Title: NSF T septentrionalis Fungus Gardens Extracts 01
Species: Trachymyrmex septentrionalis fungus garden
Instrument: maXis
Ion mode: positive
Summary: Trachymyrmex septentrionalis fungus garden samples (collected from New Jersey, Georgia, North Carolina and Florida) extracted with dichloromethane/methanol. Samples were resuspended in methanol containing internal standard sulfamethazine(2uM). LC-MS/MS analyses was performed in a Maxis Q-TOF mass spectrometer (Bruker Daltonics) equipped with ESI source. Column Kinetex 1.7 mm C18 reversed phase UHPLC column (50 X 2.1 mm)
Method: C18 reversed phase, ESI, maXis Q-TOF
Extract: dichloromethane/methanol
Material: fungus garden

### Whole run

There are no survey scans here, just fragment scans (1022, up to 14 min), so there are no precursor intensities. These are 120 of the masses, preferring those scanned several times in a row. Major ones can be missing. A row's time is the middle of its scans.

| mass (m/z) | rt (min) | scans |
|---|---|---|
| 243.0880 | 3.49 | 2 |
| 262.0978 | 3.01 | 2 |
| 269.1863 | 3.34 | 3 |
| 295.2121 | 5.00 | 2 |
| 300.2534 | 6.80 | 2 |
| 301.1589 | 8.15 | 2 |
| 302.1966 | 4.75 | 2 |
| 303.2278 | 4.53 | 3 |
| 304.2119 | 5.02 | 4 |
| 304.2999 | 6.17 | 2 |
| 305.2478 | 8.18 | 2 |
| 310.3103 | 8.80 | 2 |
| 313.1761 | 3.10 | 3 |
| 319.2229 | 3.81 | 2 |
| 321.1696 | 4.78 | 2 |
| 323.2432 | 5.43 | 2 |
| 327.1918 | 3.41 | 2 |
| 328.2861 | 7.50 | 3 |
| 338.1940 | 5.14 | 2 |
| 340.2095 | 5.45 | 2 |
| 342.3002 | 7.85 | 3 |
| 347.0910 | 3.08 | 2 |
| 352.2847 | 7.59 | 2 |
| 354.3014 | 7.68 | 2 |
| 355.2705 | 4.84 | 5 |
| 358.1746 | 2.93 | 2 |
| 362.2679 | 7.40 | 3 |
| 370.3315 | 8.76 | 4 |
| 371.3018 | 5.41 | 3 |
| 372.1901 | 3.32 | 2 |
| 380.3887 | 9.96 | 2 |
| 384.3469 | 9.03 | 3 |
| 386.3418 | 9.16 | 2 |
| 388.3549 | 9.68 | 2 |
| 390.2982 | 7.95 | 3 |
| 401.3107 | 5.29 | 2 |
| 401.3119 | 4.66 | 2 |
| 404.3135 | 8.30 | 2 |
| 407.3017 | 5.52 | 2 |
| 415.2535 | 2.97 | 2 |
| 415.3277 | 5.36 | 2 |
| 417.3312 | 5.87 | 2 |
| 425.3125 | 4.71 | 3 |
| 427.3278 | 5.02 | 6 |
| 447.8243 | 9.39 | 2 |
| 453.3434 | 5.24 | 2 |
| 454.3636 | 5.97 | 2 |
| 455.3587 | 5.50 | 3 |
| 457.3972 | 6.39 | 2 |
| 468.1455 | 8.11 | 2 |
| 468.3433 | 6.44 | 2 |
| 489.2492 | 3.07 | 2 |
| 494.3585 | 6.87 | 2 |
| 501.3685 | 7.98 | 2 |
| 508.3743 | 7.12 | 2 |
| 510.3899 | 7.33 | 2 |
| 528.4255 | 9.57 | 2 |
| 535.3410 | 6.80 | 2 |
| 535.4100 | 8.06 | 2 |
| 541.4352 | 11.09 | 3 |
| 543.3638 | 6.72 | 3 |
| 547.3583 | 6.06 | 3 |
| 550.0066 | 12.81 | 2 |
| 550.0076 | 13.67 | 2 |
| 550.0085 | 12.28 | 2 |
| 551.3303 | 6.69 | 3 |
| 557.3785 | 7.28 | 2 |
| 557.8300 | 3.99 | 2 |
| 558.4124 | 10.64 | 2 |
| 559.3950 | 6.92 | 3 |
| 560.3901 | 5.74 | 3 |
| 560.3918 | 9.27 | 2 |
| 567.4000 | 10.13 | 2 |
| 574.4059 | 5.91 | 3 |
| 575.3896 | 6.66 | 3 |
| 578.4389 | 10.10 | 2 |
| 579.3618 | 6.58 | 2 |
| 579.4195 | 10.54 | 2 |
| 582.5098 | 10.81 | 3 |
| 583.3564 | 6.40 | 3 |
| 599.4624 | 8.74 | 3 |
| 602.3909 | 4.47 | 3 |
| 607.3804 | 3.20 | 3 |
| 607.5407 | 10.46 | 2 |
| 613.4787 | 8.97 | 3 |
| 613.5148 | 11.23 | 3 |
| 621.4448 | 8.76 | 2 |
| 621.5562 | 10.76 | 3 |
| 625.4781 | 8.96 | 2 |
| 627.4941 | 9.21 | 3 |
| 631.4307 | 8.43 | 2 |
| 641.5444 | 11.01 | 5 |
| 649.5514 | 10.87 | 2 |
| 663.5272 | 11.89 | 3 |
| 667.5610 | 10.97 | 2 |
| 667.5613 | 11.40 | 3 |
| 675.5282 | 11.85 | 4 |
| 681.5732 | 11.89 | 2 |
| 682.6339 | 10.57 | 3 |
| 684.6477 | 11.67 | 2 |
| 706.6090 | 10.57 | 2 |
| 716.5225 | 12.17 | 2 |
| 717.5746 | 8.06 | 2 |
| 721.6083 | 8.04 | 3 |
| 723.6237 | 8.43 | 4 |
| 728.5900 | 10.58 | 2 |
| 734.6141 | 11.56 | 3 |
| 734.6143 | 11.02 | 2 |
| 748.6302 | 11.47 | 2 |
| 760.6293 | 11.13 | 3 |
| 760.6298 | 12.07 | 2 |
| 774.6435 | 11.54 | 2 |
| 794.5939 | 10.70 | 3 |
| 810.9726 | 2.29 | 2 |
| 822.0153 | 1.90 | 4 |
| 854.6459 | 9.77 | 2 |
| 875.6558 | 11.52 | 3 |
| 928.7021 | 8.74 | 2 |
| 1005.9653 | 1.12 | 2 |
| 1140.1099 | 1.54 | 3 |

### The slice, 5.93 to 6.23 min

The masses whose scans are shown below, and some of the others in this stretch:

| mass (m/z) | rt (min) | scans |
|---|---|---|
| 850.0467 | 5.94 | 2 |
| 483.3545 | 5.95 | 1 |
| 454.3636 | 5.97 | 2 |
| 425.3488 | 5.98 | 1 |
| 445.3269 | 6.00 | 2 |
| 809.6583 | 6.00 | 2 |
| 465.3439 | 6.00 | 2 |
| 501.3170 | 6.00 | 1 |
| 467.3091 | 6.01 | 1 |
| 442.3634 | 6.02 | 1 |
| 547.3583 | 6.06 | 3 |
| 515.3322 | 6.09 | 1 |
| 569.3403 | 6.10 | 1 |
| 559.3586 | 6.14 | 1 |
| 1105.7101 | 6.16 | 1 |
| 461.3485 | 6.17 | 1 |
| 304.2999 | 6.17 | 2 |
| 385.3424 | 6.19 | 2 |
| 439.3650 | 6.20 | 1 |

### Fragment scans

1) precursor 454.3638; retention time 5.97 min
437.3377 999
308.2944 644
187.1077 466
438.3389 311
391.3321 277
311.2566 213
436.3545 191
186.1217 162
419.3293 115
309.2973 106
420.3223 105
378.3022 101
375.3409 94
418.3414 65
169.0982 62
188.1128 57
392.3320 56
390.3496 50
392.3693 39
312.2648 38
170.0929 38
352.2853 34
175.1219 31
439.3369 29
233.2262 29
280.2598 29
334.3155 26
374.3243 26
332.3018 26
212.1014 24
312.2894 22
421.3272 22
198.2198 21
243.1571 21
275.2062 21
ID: C25H48N3O4+; most likely C25H47N3O4 as [M+H]+. No structure assigned. Estimated probability 0.82. Class: Carboxylic acids and derivatives.
Peaks: 187.1077 = C8H15N2O3+; 308.2944 = C20H38NO+; 391.3321 = C24H43N2O2+ loss of CH5NO2; 418.3414 = C25H44N3O2+ loss of 2 H2O; 420.3223 = C24H42N3O3+; 436.3545 = C25H46N3O3+ loss of H2O; 437.3377 = C25H45N2O4+ loss of NH3

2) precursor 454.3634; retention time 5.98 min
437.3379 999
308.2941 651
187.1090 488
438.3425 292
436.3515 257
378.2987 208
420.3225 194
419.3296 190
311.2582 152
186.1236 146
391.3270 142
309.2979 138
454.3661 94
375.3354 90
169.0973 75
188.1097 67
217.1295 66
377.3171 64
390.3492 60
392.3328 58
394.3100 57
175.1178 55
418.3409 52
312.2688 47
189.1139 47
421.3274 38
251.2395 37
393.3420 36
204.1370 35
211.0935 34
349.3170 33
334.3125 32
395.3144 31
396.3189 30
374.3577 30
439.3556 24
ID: C25H48N3O4+; most likely C25H47N3O4 as [M+H]+. No structure assigned. Estimated probability 0.82. Class: Carboxylic acids and derivatives.
Peaks: 169.0973 = C8H13N2O2+; 186.1236 = C8H16N3O2+; 308.2941 = C20H38NO+; 311.2582 = C19H35O3+; 312.2688 = C22H34N+; 375.3354 = C24H43N2O+ loss of CH5NO3; 377.3171 = C23H41N2O2+ loss of C2H7NO2; 378.2987 = C23H40NO3+ loss of C2H8N2O; 390.3492 = C24H44N3O+ loss of CH2O2 + H2O; 418.3409 = C25H44N3O2+ loss of 2 H2O; 420.3225 = C24H42N3O3+; 436.3515 = C25H46N3O3+ loss of H2O; 437.3379 = C25H45N2O4+ loss of NH3; 454.3661 = C25H48N3O4+ precursor

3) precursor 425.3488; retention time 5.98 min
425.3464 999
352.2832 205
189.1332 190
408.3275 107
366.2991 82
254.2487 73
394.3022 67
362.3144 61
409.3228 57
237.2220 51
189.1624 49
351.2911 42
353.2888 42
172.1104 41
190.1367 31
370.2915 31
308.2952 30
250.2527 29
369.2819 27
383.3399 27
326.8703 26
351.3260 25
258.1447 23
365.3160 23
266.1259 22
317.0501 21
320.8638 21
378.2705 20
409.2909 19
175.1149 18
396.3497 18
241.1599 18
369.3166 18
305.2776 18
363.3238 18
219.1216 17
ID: Ion formula probably C23H45N4O3+.

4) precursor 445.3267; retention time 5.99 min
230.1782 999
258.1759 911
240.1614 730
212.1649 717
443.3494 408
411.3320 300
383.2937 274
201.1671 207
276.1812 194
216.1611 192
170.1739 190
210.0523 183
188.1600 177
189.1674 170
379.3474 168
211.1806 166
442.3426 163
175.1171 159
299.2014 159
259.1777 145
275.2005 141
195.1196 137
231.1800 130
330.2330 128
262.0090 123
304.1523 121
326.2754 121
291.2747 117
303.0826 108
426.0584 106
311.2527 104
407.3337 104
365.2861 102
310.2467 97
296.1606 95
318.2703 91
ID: Ion formula probably C23H45N2O6+.

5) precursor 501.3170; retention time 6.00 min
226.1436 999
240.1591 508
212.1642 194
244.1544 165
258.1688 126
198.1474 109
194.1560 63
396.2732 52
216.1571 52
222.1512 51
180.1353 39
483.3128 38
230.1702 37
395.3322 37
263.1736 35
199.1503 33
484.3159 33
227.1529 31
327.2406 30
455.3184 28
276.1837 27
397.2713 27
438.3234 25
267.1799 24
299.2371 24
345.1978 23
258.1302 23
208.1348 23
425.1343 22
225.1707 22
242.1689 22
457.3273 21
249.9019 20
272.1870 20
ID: Ion formula C25H45N2O8+; adduct and structure open. Estimated probability 0.93.
Possible structures for C25H44N2O8 [M+H]+ (probability): 0.38 serratamolide F, CCCCCCCC1CC(=O)NC(CO)C(=O)OC(CCCCCC)CC(=O)NC(CO)C(=O)O1; 0.62 other
Peaks: 212.1642 = C12H22NO2+; 226.1436 = C12H20NO3+; 240.1591 = C13H22NO3+; 244.1544 = C12H22NO4+; 258.1688 = C13H24NO4+; 396.2732 = C22H38NO5+

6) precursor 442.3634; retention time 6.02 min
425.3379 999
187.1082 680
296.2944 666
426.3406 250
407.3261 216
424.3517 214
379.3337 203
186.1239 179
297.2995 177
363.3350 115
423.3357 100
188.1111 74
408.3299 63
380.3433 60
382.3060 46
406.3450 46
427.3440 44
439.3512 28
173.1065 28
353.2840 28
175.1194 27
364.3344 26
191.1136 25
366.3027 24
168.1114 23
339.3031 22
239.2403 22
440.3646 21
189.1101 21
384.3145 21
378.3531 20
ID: Mass differences fit NH3 to 425.3379, H2O to 424.3517, H2O + NH3 to 407.3261. Ranked ion formulas (unconfirmed): C24H48N3O4+, score 0.97. Top candidate: [M+H]+ of C24H47N3O4. Under C24H48N3O4+: peaks explained: 425.3379 C24H45N2O4+, 424.3517 C24H46N3O3+, 407.3261 C24H43N2O3+, 382.3060 C21H40N3O3+, 363.3350 C23H43N2O+, 296.2944 C19H38NO+, 187.1082 C8H15N2O3+, 186.1239 C8H16N3O2+.

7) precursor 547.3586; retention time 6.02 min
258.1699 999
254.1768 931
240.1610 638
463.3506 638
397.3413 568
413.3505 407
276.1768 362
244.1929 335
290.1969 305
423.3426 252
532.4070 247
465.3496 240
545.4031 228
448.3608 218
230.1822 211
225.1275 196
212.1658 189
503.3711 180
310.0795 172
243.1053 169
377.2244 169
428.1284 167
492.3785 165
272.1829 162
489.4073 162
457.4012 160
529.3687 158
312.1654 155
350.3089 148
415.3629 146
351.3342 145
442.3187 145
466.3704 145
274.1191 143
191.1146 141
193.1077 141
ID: C27H51N2O9+; most likely C27H50N2O9 as [M+H]+. No structure assigned. Another ion of the same compound would help confirm this. Estimated probability 0.78.
Peaks: 193.1077 = C8H17O5+; 225.1275 = C16H17O+; 240.1610 = C16H20N2+•; 244.1929 = C16H24N2+•; 254.1768 = C17H22N2+•; 258.1699 = C13H24NO4+; 274.1191 = C16H18O4+•; 290.1969 = C14H28NO5+; 312.1654 = C12H26NO8+; 397.3413 = C23H45N2O3+; 423.3426 = C21H47N2O6+; 448.3608 = C24H50NO6+ loss of C3HNO3; 503.3711 = C26H51N2O7+ loss of CO2

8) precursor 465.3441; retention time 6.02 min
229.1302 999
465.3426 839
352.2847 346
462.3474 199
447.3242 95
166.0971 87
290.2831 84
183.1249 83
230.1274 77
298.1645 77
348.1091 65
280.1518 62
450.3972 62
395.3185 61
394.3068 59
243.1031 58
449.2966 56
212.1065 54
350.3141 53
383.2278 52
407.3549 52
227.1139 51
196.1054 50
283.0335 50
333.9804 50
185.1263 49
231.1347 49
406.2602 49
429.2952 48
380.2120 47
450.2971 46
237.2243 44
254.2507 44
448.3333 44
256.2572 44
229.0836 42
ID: Ranked ion formulas (unconfirmed): C23H50N2O5P+, score 0.09.

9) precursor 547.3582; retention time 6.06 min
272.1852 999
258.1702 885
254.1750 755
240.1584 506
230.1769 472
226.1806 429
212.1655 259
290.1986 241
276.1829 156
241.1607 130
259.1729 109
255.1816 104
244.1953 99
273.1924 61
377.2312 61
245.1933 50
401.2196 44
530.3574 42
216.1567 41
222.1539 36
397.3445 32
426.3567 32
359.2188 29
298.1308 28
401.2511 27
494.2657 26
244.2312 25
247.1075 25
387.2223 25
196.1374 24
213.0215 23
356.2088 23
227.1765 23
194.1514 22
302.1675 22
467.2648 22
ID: C27H51N2O9+; most likely C27H50N2O9 as [M+H]+. No structure assigned. Another ion of the same compound would help confirm this. Estimated probability 0.80.
Peaks: 226.1806 = C13H24NO2+; 230.1769 = C15H22N2+•; 240.1584 = C13H22NO3+; 254.1750 = C14H24NO3+; 258.1702 = C13H24NO4+; 272.1852 = C14H26NO4+; 276.1829 = C16H24N2O2+•; 290.1986 = C17H26N2O2+•

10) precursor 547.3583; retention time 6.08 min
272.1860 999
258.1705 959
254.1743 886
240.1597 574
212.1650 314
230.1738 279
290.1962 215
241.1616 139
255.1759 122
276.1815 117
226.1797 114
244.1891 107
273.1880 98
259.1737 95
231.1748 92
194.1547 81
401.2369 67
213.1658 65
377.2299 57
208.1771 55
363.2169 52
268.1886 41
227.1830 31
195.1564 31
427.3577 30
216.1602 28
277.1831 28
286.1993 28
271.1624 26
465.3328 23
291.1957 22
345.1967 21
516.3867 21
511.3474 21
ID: C27H51N2O9+; most likely C27H50N2O9 as [M+H]+. No structure assigned. Another ion of the same compound would help confirm this. Estimated probability 0.80.
Peaks: 194.1547 = C12H20NO+; 212.1650 = C12H22NO2+; 226.1797 = C13H24NO2+; 230.1738 = C12H24NO3+; 240.1597 = C13H22NO3+; 254.1743 = C14H24NO3+; 258.1705 = C13H24NO4+; 272.1860 = C14H26NO4+; 276.1815 = C13H26NO5+; 290.1962 = C14H28NO5+

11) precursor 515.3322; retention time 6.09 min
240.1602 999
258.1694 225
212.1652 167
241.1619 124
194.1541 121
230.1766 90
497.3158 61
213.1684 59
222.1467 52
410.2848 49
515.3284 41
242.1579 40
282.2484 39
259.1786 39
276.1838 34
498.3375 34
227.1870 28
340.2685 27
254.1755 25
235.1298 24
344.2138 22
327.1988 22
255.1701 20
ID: Ion formula C26H47N2O8+; adduct and structure open. Estimated probability 1.00. Class: Macrolides and analogues.
Peaks: 194.1541 = C12H20NO+; 212.1652 = C12H22NO2+; 240.1602 = C13H22NO3+; 258.1694 = C13H24NO4+; 515.3284 = C26H47N2O8+ precursor

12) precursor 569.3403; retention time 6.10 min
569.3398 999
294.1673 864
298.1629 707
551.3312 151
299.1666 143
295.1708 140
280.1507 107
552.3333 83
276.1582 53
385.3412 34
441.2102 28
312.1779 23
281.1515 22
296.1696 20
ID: Elutes with scan 7, and the two masses fit one molecule, C27H50N2O9, as [M+H]+ there and [M+Na]+ here. The ion is then C27H50N2NaO9+.
Peaks: 276.1582 = C16H22NO3+; 280.1507 = C13H23NNaO4+; 294.1673 = C14H25NNaO4+; 298.1629 = C13H25NNaO5+; 551.3312 = C27H48N2NaO8+ loss of H2O; 569.3398 = C27H50N2NaO9+ precursor

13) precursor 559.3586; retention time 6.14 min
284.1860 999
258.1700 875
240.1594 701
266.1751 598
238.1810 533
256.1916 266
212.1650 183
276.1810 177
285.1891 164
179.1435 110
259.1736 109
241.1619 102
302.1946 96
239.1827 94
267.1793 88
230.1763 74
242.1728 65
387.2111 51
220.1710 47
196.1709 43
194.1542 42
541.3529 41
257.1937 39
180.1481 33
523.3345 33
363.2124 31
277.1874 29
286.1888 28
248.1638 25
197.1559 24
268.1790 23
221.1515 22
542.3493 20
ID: C28H51N2O9+; most likely C28H50N2O9 as [M+H]+. No structure assigned. Estimated probability 0.81.
Peaks: 179.1435 = C12H19O+; 194.1542 = C12H20NO+; 212.1650 = C12H22NO2+; 238.1810 = C14H24NO2+; 240.1594 = C13H22NO3+; 256.1916 = C14H26NO3+; 258.1700 = C13H24NO4+; 266.1751 = C15H24NO3+; 276.1810 = C13H26NO5+; 284.1860 = C15H26NO4+; 302.1946 = C15H28NO5+; 387.2111 = C18H31N2O7+

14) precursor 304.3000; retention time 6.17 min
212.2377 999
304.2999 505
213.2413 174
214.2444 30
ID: [M]+ of C21H38N: Benzododecinium, CCCCCCCCCCCC[N+](C)(C)Cc1ccccc1, or an isomer much like it. Estimated probability 0.95. Class: Benzene and substituted derivatives.
Peaks: 212.2377 = C14H30N+ loss of C7H8; 304.2999 = C21H38N+ precursor

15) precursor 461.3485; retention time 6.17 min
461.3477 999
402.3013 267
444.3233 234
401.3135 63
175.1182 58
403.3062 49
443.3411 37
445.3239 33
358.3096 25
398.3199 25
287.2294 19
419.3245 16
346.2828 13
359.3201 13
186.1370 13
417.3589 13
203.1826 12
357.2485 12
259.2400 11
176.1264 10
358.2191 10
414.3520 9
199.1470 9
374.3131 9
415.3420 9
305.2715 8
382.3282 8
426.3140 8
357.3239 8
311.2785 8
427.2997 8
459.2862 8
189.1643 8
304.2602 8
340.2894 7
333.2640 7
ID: Mass differences fit NH3 to 444.3233. Ranked ion formulas (unconfirmed): C26H45N4O3+, score 0.94. Top candidate: [M+H]+ of C26H44N4O3. Under C26H45N4O3+: fragments: 444.3233 C26H42N3O3+, 419.3245 C25H43N2O3+, 417.3589 C25H45N4O+, 402.3013 C25H40NO3+, 358.3096 C24H40NO+, 175.1182 C6H15N4O2+.

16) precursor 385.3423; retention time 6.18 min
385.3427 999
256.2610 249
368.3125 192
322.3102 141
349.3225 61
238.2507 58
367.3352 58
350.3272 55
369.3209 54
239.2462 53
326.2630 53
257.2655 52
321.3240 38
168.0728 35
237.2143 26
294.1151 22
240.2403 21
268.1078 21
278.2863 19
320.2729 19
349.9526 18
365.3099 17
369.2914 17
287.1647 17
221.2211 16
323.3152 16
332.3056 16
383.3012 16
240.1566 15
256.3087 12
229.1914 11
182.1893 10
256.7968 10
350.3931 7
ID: Ion formula probably C22H45N2O3+.

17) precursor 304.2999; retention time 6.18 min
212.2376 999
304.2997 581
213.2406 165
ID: [M]+ of C21H38N: Benzododecinium, CCCCCCCCCCCC[N+](C)(C)Cc1ccccc1, or an isomer much like it. Estimated probability 0.94. Class: Benzene and substituted derivatives.
Peaks: 212.2376 = C14H30N+ loss of C7H8; 304.2997 = C21H38N+ precursor

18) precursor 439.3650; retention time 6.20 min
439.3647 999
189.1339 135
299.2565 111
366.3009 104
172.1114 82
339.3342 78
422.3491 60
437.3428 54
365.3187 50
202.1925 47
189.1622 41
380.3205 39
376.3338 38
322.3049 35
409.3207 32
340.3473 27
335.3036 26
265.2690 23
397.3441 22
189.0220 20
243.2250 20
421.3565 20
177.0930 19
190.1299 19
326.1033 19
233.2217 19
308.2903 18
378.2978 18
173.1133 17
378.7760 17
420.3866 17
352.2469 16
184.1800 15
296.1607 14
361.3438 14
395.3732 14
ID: Ranked ion formulas (unconfirmed): C24H47N4O3+, score 0.09.

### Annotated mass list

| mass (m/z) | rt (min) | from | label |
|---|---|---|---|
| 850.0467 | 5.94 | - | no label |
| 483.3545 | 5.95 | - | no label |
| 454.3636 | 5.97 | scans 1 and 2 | probably C25H47N3O4 [M+H]+ |
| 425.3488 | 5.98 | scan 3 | tentatively C23H45N4O3+ |
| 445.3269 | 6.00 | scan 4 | tentatively C23H45N2O6+ |
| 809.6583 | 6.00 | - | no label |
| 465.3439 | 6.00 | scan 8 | no label |
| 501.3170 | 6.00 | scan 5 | C25H45N2O8+ |
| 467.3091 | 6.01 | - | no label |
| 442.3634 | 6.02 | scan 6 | no label |
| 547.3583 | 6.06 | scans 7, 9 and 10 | probably C27H50N2O9 [M+H]+ |
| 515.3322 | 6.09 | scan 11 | C26H47N2O8+ |
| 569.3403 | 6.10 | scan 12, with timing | probably [M+Na]+ of the molecule that gives 547.3583 (C27H50N2O9) |
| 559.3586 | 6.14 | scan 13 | probably C28H50N2O9 [M+H]+ |
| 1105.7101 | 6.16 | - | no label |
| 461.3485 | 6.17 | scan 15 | no label |
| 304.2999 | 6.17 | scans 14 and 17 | Benzododecinium or an isomer, C21H38N [M]+, usually a lab contaminant |
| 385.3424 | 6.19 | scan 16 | tentatively C22H45N2O3+ |
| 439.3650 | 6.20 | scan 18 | no label |

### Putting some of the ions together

- At 6.06 min, 2 masses probably come from one molecule, C27H50N2O9: 547.3583 [M+H]+ and 569.3403 [M+Na]+.